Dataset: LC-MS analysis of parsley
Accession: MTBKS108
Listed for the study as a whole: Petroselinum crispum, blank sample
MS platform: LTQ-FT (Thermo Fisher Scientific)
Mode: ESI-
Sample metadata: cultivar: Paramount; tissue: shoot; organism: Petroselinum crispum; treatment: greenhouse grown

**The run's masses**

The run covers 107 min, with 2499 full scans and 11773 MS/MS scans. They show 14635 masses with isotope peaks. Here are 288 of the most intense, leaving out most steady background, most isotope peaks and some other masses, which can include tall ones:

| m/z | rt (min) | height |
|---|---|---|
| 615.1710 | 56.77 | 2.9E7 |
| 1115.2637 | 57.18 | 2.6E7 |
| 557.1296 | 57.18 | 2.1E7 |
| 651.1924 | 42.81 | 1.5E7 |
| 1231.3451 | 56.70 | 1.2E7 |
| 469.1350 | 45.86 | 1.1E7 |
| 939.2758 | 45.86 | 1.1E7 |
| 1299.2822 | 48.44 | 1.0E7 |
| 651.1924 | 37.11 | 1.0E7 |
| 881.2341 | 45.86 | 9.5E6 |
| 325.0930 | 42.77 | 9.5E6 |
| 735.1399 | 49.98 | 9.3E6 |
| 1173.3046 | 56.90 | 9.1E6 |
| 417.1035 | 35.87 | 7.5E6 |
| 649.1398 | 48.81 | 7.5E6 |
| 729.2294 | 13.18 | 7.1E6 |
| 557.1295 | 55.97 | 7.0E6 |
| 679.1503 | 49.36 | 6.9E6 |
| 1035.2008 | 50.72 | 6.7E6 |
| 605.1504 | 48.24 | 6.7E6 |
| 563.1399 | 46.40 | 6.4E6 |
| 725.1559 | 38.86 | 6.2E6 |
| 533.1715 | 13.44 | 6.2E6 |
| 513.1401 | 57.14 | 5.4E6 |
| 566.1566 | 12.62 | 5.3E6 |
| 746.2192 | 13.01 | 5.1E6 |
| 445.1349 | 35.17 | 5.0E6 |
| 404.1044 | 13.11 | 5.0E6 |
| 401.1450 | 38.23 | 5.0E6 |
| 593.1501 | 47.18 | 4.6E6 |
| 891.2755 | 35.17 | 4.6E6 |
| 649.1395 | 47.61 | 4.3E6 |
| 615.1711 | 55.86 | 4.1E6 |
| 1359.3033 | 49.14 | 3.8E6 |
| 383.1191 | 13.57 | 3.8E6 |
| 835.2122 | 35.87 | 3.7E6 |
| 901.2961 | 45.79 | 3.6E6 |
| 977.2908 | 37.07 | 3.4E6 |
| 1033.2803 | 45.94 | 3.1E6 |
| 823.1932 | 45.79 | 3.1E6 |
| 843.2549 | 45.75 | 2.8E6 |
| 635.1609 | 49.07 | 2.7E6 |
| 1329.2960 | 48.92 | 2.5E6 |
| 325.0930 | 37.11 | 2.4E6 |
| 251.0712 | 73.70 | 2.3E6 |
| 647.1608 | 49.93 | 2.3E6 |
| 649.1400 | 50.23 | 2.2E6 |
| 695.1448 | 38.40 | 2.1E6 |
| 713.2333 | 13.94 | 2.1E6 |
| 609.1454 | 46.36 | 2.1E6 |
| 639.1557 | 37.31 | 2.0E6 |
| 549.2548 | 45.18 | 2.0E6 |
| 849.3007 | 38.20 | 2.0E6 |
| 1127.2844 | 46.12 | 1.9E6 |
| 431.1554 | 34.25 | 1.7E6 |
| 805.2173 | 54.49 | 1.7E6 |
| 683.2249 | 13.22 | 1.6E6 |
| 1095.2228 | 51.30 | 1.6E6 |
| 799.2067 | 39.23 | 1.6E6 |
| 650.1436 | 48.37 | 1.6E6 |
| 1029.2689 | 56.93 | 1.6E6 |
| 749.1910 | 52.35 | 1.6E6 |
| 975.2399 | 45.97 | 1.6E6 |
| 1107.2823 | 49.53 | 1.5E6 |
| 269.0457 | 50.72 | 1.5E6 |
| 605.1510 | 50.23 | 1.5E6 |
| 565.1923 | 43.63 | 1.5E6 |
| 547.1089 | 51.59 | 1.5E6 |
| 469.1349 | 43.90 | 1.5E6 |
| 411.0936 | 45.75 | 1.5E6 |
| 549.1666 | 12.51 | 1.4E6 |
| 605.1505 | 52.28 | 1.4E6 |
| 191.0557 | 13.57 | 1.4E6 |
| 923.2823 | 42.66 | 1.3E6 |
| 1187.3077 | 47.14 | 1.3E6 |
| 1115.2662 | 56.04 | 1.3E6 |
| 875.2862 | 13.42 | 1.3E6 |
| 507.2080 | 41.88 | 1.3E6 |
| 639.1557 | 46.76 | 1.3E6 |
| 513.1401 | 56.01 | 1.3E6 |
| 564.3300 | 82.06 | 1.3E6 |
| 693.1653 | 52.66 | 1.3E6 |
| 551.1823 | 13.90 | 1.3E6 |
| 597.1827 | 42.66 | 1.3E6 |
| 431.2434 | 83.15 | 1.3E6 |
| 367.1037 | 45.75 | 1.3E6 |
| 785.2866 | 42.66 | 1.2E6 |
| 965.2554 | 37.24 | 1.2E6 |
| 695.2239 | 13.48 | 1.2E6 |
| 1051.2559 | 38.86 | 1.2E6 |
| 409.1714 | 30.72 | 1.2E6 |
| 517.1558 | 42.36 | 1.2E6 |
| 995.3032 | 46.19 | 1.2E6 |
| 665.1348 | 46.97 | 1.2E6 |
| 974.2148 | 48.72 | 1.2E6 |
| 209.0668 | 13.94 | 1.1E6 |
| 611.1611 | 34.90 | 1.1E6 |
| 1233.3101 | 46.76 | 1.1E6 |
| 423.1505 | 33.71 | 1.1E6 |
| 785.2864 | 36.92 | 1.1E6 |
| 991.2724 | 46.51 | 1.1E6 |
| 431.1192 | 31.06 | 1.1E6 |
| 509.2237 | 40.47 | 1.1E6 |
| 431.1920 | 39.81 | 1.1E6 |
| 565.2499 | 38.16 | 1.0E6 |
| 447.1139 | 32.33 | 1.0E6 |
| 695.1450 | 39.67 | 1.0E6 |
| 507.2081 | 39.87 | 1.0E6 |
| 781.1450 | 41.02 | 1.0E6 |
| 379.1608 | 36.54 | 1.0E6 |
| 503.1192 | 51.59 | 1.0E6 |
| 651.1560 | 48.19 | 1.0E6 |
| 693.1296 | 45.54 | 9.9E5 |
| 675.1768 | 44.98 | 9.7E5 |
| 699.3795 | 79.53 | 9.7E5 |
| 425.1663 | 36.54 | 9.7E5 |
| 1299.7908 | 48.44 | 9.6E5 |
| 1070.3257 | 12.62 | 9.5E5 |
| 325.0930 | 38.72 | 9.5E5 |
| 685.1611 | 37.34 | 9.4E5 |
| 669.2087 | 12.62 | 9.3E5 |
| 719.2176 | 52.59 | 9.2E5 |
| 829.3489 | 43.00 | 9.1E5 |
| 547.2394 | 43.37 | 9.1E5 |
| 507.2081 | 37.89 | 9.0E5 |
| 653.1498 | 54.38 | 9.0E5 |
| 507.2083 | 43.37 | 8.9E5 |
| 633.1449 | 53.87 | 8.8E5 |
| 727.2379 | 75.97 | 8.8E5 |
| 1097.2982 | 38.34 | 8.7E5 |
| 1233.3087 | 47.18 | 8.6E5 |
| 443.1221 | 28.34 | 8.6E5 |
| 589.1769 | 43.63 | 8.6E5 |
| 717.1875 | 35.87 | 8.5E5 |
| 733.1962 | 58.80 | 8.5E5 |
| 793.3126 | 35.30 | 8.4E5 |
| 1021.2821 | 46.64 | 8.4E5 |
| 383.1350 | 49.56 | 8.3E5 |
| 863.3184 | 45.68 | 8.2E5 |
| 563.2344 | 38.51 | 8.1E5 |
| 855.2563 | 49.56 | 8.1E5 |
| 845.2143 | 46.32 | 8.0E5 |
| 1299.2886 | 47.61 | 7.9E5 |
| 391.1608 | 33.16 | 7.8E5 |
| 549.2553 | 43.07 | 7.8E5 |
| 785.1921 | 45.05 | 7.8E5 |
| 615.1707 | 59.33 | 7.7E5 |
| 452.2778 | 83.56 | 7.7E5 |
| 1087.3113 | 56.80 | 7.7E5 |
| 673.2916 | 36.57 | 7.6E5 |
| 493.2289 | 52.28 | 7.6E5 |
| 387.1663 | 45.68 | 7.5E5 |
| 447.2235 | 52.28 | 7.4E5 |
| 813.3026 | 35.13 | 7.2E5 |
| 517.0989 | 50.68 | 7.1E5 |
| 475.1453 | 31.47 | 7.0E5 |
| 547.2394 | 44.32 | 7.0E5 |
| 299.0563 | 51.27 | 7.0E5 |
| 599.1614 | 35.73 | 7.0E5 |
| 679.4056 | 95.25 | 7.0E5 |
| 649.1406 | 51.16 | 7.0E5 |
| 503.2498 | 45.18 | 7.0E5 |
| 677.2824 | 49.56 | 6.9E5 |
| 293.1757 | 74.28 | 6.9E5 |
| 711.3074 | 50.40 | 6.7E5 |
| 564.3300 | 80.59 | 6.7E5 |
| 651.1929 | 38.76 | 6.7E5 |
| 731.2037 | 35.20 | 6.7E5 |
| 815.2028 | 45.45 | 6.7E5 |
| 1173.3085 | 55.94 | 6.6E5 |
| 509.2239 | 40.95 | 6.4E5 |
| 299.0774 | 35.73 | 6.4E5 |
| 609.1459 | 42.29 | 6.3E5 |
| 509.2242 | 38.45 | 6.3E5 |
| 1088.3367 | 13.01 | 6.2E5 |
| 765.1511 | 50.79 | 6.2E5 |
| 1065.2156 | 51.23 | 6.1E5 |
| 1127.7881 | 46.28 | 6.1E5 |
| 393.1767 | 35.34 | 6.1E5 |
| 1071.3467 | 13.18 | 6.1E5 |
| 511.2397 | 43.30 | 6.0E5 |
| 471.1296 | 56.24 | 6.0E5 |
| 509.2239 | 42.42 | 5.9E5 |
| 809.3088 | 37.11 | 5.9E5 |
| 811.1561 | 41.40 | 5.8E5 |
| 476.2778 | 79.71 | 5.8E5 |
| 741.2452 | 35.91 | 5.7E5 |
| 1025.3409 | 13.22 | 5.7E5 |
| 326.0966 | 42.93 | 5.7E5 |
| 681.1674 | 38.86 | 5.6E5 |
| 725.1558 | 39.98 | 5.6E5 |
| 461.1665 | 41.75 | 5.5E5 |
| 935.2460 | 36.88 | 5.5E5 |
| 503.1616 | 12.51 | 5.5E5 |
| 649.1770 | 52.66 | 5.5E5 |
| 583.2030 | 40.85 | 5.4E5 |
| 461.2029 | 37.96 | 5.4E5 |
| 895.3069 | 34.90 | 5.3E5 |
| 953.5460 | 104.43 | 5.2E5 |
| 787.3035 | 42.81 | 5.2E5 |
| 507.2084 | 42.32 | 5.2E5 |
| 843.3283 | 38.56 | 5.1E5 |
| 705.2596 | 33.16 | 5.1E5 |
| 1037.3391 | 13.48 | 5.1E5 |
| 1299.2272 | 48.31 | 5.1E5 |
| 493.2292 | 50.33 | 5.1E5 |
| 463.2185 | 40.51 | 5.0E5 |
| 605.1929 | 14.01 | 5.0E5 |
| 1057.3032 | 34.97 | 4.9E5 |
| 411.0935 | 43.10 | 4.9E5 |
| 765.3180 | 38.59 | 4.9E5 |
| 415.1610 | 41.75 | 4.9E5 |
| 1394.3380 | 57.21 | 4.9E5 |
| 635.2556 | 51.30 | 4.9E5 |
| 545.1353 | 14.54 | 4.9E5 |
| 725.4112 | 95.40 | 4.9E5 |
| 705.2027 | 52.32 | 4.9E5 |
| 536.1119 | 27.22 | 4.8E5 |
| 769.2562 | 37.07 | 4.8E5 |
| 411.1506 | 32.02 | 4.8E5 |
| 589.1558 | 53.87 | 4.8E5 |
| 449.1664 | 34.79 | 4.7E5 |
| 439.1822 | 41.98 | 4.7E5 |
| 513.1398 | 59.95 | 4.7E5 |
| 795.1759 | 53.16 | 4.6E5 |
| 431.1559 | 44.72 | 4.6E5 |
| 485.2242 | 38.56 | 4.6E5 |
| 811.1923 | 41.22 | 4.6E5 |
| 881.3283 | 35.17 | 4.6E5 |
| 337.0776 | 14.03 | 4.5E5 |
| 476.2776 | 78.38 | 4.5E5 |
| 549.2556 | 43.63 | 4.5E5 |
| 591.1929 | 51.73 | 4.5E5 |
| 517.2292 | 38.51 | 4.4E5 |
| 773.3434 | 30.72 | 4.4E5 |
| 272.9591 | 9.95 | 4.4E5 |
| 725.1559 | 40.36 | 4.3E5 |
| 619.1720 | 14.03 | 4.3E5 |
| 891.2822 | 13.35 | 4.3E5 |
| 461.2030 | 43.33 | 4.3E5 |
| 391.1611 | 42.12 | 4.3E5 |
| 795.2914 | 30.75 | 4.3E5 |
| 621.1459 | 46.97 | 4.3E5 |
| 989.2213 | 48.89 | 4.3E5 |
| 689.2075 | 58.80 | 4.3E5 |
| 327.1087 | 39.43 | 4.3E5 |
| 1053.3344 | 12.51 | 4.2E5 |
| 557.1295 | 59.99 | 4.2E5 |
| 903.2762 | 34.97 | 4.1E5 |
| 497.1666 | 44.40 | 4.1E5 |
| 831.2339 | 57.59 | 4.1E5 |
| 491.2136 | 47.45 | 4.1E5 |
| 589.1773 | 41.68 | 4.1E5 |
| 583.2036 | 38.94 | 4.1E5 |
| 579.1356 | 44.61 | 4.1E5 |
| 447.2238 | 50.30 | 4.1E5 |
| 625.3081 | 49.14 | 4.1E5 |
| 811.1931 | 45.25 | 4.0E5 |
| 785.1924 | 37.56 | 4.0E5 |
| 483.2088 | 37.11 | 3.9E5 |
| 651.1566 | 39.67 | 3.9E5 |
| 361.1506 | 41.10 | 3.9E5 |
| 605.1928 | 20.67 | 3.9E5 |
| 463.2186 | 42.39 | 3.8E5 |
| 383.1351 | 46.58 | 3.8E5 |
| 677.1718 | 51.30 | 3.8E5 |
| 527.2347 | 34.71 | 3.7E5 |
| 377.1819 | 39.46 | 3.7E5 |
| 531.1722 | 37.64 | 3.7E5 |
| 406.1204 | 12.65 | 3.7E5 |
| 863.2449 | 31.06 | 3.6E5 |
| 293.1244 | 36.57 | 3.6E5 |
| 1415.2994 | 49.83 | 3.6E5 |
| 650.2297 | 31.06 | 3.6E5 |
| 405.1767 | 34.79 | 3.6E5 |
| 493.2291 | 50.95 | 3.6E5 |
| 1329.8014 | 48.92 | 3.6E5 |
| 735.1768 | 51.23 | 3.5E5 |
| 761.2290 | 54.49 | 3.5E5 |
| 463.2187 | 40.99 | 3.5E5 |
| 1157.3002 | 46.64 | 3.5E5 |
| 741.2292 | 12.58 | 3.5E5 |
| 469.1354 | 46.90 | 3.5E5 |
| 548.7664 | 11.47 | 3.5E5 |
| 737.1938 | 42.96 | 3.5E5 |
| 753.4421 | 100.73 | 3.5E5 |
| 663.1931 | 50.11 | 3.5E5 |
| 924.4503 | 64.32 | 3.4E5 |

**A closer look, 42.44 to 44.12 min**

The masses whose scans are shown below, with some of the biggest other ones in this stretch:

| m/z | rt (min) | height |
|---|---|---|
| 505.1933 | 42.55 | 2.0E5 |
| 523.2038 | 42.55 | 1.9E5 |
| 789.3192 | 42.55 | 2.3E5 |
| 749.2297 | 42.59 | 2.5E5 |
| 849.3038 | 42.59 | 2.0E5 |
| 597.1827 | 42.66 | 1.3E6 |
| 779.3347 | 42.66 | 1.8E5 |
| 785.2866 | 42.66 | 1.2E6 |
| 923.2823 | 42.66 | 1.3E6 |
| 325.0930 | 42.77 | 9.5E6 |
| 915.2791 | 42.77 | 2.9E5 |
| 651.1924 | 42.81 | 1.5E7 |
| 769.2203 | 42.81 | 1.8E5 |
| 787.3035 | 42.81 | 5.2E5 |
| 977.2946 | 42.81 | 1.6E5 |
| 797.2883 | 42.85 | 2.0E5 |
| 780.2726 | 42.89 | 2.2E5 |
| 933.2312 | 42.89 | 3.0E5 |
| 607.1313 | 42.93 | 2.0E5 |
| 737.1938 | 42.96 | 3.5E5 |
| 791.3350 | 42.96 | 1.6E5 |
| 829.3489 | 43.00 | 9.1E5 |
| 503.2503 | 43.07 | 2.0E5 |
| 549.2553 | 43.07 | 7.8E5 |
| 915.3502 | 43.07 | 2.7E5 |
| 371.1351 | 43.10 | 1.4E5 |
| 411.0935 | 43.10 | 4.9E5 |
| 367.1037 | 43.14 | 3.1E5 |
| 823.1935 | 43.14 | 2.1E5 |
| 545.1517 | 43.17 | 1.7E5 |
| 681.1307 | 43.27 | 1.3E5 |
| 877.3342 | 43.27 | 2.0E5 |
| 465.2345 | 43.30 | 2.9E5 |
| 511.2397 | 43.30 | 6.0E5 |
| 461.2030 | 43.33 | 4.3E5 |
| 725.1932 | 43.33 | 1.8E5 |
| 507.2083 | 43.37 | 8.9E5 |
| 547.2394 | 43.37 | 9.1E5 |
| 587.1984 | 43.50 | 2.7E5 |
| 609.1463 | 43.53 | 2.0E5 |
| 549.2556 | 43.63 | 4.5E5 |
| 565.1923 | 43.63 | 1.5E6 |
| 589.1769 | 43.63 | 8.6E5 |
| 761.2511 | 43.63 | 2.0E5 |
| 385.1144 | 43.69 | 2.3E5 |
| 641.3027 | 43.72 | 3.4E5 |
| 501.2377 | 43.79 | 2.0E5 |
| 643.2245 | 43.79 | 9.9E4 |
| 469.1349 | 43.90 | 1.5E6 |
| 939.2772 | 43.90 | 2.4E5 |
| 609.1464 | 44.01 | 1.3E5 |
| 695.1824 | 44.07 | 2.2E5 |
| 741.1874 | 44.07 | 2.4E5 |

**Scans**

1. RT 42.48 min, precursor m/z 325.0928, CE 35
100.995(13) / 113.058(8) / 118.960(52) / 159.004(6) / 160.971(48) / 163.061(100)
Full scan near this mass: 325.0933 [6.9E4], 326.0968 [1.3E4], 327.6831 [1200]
Tentative composition C15H17O8-. Another ion of the same compound would help confirm this. Some main peaks are unassigned, so the spectrum may be mixed.

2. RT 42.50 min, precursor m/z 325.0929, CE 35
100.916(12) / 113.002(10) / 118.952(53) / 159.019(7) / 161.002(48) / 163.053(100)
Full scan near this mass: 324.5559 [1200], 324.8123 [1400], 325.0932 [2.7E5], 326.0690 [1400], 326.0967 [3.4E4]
Tentative composition C15H17O8-. Another ion of the same compound would help confirm this. Some main peaks are unassigned, so the spectrum may be mixed.

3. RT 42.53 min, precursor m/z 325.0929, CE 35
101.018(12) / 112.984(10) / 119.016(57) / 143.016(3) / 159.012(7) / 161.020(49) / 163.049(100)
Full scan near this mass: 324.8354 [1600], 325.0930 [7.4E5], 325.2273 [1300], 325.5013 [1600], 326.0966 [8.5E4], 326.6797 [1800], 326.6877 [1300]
Tentative composition C15H17O8-. Another ion of the same compound would help confirm this. Some main peaks are unassigned, so the spectrum may be mixed.

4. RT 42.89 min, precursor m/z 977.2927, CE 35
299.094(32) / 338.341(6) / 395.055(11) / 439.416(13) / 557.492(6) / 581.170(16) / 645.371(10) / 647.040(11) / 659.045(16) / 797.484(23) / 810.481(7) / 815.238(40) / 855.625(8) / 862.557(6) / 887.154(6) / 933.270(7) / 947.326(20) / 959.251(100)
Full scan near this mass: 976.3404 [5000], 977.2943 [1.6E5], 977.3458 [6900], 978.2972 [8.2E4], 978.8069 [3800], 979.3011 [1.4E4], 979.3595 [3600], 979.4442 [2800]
Tentative composition C45H53O24-. Some main peaks are unassigned, so the spectrum may be mixed.

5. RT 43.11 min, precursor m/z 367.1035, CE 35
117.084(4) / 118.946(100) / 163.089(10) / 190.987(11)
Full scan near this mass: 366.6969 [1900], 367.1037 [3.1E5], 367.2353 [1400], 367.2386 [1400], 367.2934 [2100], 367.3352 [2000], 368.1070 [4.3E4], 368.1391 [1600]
Ranked ion formulas (unconfirmed): C20H22Cl2FO- 0.26.

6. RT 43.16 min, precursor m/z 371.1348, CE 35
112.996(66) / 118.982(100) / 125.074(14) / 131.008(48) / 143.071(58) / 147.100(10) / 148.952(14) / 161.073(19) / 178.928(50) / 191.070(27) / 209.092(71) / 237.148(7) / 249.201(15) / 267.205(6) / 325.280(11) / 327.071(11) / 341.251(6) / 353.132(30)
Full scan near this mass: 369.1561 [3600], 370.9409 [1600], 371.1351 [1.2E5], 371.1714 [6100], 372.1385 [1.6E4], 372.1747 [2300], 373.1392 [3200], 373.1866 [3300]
Tentative composition C17H23O9-. This scan alone may not settle the call. Some main peaks are unassigned, so the spectrum may be mixed.

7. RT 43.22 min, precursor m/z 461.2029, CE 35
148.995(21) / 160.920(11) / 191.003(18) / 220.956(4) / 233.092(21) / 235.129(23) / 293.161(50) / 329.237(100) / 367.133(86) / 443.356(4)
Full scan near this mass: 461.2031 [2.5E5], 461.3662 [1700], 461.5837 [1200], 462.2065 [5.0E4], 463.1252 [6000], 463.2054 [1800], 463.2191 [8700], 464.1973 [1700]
Tentative composition C21H33O11-. Another ion of the same compound would help confirm this. Some main peaks are unassigned, so the spectrum may be mixed.

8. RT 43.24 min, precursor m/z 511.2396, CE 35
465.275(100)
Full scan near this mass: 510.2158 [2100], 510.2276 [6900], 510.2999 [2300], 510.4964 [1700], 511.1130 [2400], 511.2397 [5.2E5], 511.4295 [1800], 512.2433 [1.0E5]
Tentative composition C22H39O13-. Another ion of the same compound would help confirm this. Some main peaks are unassigned, so the spectrum may be mixed.

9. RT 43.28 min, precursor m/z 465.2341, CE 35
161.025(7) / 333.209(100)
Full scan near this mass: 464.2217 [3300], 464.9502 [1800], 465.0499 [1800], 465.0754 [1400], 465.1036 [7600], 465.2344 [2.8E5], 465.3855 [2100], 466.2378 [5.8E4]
Appears at about the same time as scan 8, and together they fit one molecule, C21H38O11, as [M+HCOO]- there and [M-H]- here. So this ion is probably C21H37O11-.
Peak formulas, by exact mass:
161.025 C9H5O3-
333.209 C20H29O4-

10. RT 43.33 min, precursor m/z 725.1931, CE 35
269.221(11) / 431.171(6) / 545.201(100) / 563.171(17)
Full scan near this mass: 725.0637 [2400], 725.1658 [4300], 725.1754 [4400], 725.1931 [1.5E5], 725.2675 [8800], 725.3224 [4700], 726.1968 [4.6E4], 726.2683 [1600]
Ion formula C32H37O19-; adduct and structure open. This scan alone may not settle the call.
Peak formulas, by exact mass:
431.171 C23H27O8-
545.201 C28H33O11-

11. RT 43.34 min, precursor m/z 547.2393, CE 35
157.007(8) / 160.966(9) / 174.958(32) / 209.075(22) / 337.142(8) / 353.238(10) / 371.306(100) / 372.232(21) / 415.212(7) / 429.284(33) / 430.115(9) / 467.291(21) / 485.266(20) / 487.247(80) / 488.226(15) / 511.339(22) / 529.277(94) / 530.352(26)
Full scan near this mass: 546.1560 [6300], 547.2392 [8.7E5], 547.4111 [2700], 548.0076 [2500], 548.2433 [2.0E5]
Appears at about the same time as scan 8, and the two masses fit one molecule, C21H38O11, as [M+HCOO]- there and [M-H+CH3COONa]- here. Going by this scan only: Tentative composition C25H39O13-. This scan alone may not settle the call. Some main peaks are unassigned, so the spectrum may be mixed.

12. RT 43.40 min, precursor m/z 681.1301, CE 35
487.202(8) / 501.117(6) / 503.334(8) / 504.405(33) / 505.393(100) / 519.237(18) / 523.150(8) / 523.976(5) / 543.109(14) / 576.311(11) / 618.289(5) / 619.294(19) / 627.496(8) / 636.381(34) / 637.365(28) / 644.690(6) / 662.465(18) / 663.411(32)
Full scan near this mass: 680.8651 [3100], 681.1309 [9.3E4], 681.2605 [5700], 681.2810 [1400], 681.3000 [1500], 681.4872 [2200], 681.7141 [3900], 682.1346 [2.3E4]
Tentative composition C29H29O19-. Some main peaks are unassigned, so the spectrum may be mixed.

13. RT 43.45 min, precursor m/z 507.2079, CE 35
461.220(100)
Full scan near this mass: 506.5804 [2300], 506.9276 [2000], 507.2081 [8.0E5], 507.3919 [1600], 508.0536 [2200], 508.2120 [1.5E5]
Tentative composition C22H35O13-. This scan alone may not settle the call. Some main peaks are unassigned, so the spectrum may be mixed.

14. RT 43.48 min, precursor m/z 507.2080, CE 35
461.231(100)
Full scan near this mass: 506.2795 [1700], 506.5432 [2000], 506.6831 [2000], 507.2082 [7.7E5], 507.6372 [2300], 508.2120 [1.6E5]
Tentative composition C22H35O13-. This scan alone may not settle the call. Some main peaks are unassigned, so the spectrum may be mixed.

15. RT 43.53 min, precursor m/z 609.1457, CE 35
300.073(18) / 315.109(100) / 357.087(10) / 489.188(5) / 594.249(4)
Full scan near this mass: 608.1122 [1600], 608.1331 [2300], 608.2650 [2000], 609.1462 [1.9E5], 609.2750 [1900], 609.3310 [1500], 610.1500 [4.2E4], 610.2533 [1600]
Ion formula C27H29O16-; adduct and structure open. This scan alone may not settle the call.
Peak formulas, by exact mass:
315.109 C14H19O8-

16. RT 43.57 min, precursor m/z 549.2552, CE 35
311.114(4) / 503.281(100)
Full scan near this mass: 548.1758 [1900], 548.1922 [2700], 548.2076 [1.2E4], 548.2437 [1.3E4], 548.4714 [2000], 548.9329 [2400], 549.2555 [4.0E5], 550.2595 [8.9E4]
Ranked ion formulas (unconfirmed): C33H36F3N2S- 0.45.

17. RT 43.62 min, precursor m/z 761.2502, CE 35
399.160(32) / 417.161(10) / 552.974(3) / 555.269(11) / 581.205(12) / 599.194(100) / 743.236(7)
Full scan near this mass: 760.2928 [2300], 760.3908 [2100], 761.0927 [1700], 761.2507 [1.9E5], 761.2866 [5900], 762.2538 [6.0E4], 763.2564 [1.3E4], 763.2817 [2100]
Ion formula C33H45O20-; adduct and structure open. This scan alone may not settle the call.

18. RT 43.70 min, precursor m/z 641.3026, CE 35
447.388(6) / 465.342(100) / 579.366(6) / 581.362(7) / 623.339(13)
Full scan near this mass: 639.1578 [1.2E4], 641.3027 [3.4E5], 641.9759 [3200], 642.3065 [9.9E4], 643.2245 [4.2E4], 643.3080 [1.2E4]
Ranked ion formulas (unconfirmed): C28H49O16- 0.72.

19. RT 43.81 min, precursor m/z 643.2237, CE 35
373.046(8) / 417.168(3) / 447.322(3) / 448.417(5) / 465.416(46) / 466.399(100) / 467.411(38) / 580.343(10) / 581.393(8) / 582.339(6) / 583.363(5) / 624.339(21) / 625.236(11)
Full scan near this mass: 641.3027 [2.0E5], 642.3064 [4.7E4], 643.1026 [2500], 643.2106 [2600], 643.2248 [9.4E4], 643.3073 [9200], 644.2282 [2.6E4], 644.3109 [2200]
Tentative composition C29H39O16-. This scan alone may not settle the call. Some main peaks are unassigned, so the spectrum may be mixed.

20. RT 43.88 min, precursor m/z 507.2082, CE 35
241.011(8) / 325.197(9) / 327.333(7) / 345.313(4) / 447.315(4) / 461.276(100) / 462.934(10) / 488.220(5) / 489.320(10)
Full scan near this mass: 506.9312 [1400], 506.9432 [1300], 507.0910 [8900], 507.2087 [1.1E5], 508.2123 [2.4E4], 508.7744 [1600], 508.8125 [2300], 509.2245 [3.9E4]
Tentative composition C22H35O13-. This scan alone may not settle the call. Some main peaks are unassigned, so the spectrum may be mixed.

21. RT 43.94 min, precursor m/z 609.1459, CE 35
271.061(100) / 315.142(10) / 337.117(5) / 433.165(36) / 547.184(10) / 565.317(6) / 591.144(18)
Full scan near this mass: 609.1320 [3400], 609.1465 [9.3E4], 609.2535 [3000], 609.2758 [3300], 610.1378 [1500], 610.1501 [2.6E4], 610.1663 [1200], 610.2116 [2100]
Ion formula C27H29O16-; adduct and structure open.
Peak formulas, by exact mass:
271.061 C15H11O5-

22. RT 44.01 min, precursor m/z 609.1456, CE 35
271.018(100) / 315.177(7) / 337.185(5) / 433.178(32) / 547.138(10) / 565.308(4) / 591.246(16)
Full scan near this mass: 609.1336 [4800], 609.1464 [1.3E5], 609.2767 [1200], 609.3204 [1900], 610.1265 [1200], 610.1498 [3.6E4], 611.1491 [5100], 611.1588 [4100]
Ion formula C27H29O16-; adduct and structure open. This scan alone may not settle the call.

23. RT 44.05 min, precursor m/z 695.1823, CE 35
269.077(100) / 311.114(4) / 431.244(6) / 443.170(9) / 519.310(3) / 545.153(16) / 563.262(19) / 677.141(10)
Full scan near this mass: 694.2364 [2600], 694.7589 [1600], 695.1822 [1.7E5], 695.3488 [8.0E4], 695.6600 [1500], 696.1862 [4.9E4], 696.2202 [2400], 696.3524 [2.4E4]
Tentative composition C31H35O18-. Another ion of the same compound would help confirm this. Some main peaks are unassigned, so the spectrum may be mixed.

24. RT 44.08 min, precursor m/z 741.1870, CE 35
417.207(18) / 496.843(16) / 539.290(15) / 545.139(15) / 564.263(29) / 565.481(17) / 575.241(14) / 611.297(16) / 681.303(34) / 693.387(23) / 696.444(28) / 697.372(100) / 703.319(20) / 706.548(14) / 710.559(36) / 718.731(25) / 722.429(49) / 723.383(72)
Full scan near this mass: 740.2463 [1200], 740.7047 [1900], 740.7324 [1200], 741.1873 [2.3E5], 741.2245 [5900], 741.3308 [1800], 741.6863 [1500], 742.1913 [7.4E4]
Tentative composition C32H37O20-. Some main peaks are unassigned, so the spectrum may be mixed.

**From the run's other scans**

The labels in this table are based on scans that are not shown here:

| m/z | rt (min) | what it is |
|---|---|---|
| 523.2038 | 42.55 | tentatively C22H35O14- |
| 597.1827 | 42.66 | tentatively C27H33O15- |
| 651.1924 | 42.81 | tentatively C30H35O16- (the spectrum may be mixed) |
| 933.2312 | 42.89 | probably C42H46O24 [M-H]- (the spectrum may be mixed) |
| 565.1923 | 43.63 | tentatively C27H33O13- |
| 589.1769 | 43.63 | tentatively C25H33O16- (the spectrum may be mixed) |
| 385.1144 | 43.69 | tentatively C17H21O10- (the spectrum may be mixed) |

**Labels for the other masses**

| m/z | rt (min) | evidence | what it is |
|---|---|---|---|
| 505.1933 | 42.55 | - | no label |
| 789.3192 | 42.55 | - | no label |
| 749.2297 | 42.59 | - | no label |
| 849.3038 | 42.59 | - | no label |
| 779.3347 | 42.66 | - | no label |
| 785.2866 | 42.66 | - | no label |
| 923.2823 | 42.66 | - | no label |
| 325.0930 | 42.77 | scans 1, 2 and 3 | tentatively C15H17O8- (the spectrum may be mixed) |
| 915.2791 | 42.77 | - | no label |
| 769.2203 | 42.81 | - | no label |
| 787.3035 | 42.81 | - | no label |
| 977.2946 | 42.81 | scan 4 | tentatively C45H53O24- (the spectrum may be mixed) |
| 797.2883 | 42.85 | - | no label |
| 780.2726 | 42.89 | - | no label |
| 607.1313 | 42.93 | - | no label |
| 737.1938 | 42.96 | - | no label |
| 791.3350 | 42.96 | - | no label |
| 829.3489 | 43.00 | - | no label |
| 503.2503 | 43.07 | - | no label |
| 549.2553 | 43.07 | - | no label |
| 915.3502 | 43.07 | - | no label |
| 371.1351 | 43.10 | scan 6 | tentatively C17H23O9- (the spectrum may be mixed) |
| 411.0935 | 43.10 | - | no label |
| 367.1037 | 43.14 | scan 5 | no label |
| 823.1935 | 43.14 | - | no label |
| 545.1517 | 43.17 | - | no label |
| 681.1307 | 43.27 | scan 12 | tentatively C29H29O19- (the spectrum may be mixed) |
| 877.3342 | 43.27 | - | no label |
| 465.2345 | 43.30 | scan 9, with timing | probably [M-H]- of the molecule that gives 511.2397 (tentatively C21H38O11) |
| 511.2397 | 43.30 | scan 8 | tentatively C22H39O13- (the spectrum may be mixed), which with 465.2345 fits [M+HCOO]- of C21H38O11 |
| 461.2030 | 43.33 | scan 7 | tentatively C21H33O11- (the spectrum may be mixed) |
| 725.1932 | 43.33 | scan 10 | probably C32H37O19- |
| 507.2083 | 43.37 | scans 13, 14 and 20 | tentatively C22H35O13- (the spectrum may be mixed) |
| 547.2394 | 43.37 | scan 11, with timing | tentatively C25H39O13- (the spectrum may be mixed), though it may just be [M-H+CH3COONa]- of the molecule that gives 511.2397 (tentatively C21H38O11) |
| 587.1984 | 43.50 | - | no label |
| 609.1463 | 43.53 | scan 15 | probably C27H29O16- |
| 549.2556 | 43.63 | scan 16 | no label |
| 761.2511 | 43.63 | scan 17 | probably C33H45O20- |
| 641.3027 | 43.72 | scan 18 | no label |
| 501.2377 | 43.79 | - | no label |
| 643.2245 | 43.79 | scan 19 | tentatively C29H39O16- (the spectrum may be mixed) |
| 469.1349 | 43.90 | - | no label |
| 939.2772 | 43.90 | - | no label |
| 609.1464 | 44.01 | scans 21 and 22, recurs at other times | C27H29O16- (perhaps background, or a peak's tail) |
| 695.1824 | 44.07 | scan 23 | tentatively C31H35O18- (the spectrum may be mixed) |
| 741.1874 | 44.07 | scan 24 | tentatively C32H37O20- (the spectrum may be mixed) |

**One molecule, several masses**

- At 43.30 min, 2 masses probably come from one molecule, C21H38O11: 511.2397 [M+HCOO]- and 465.2345 [M-H]-.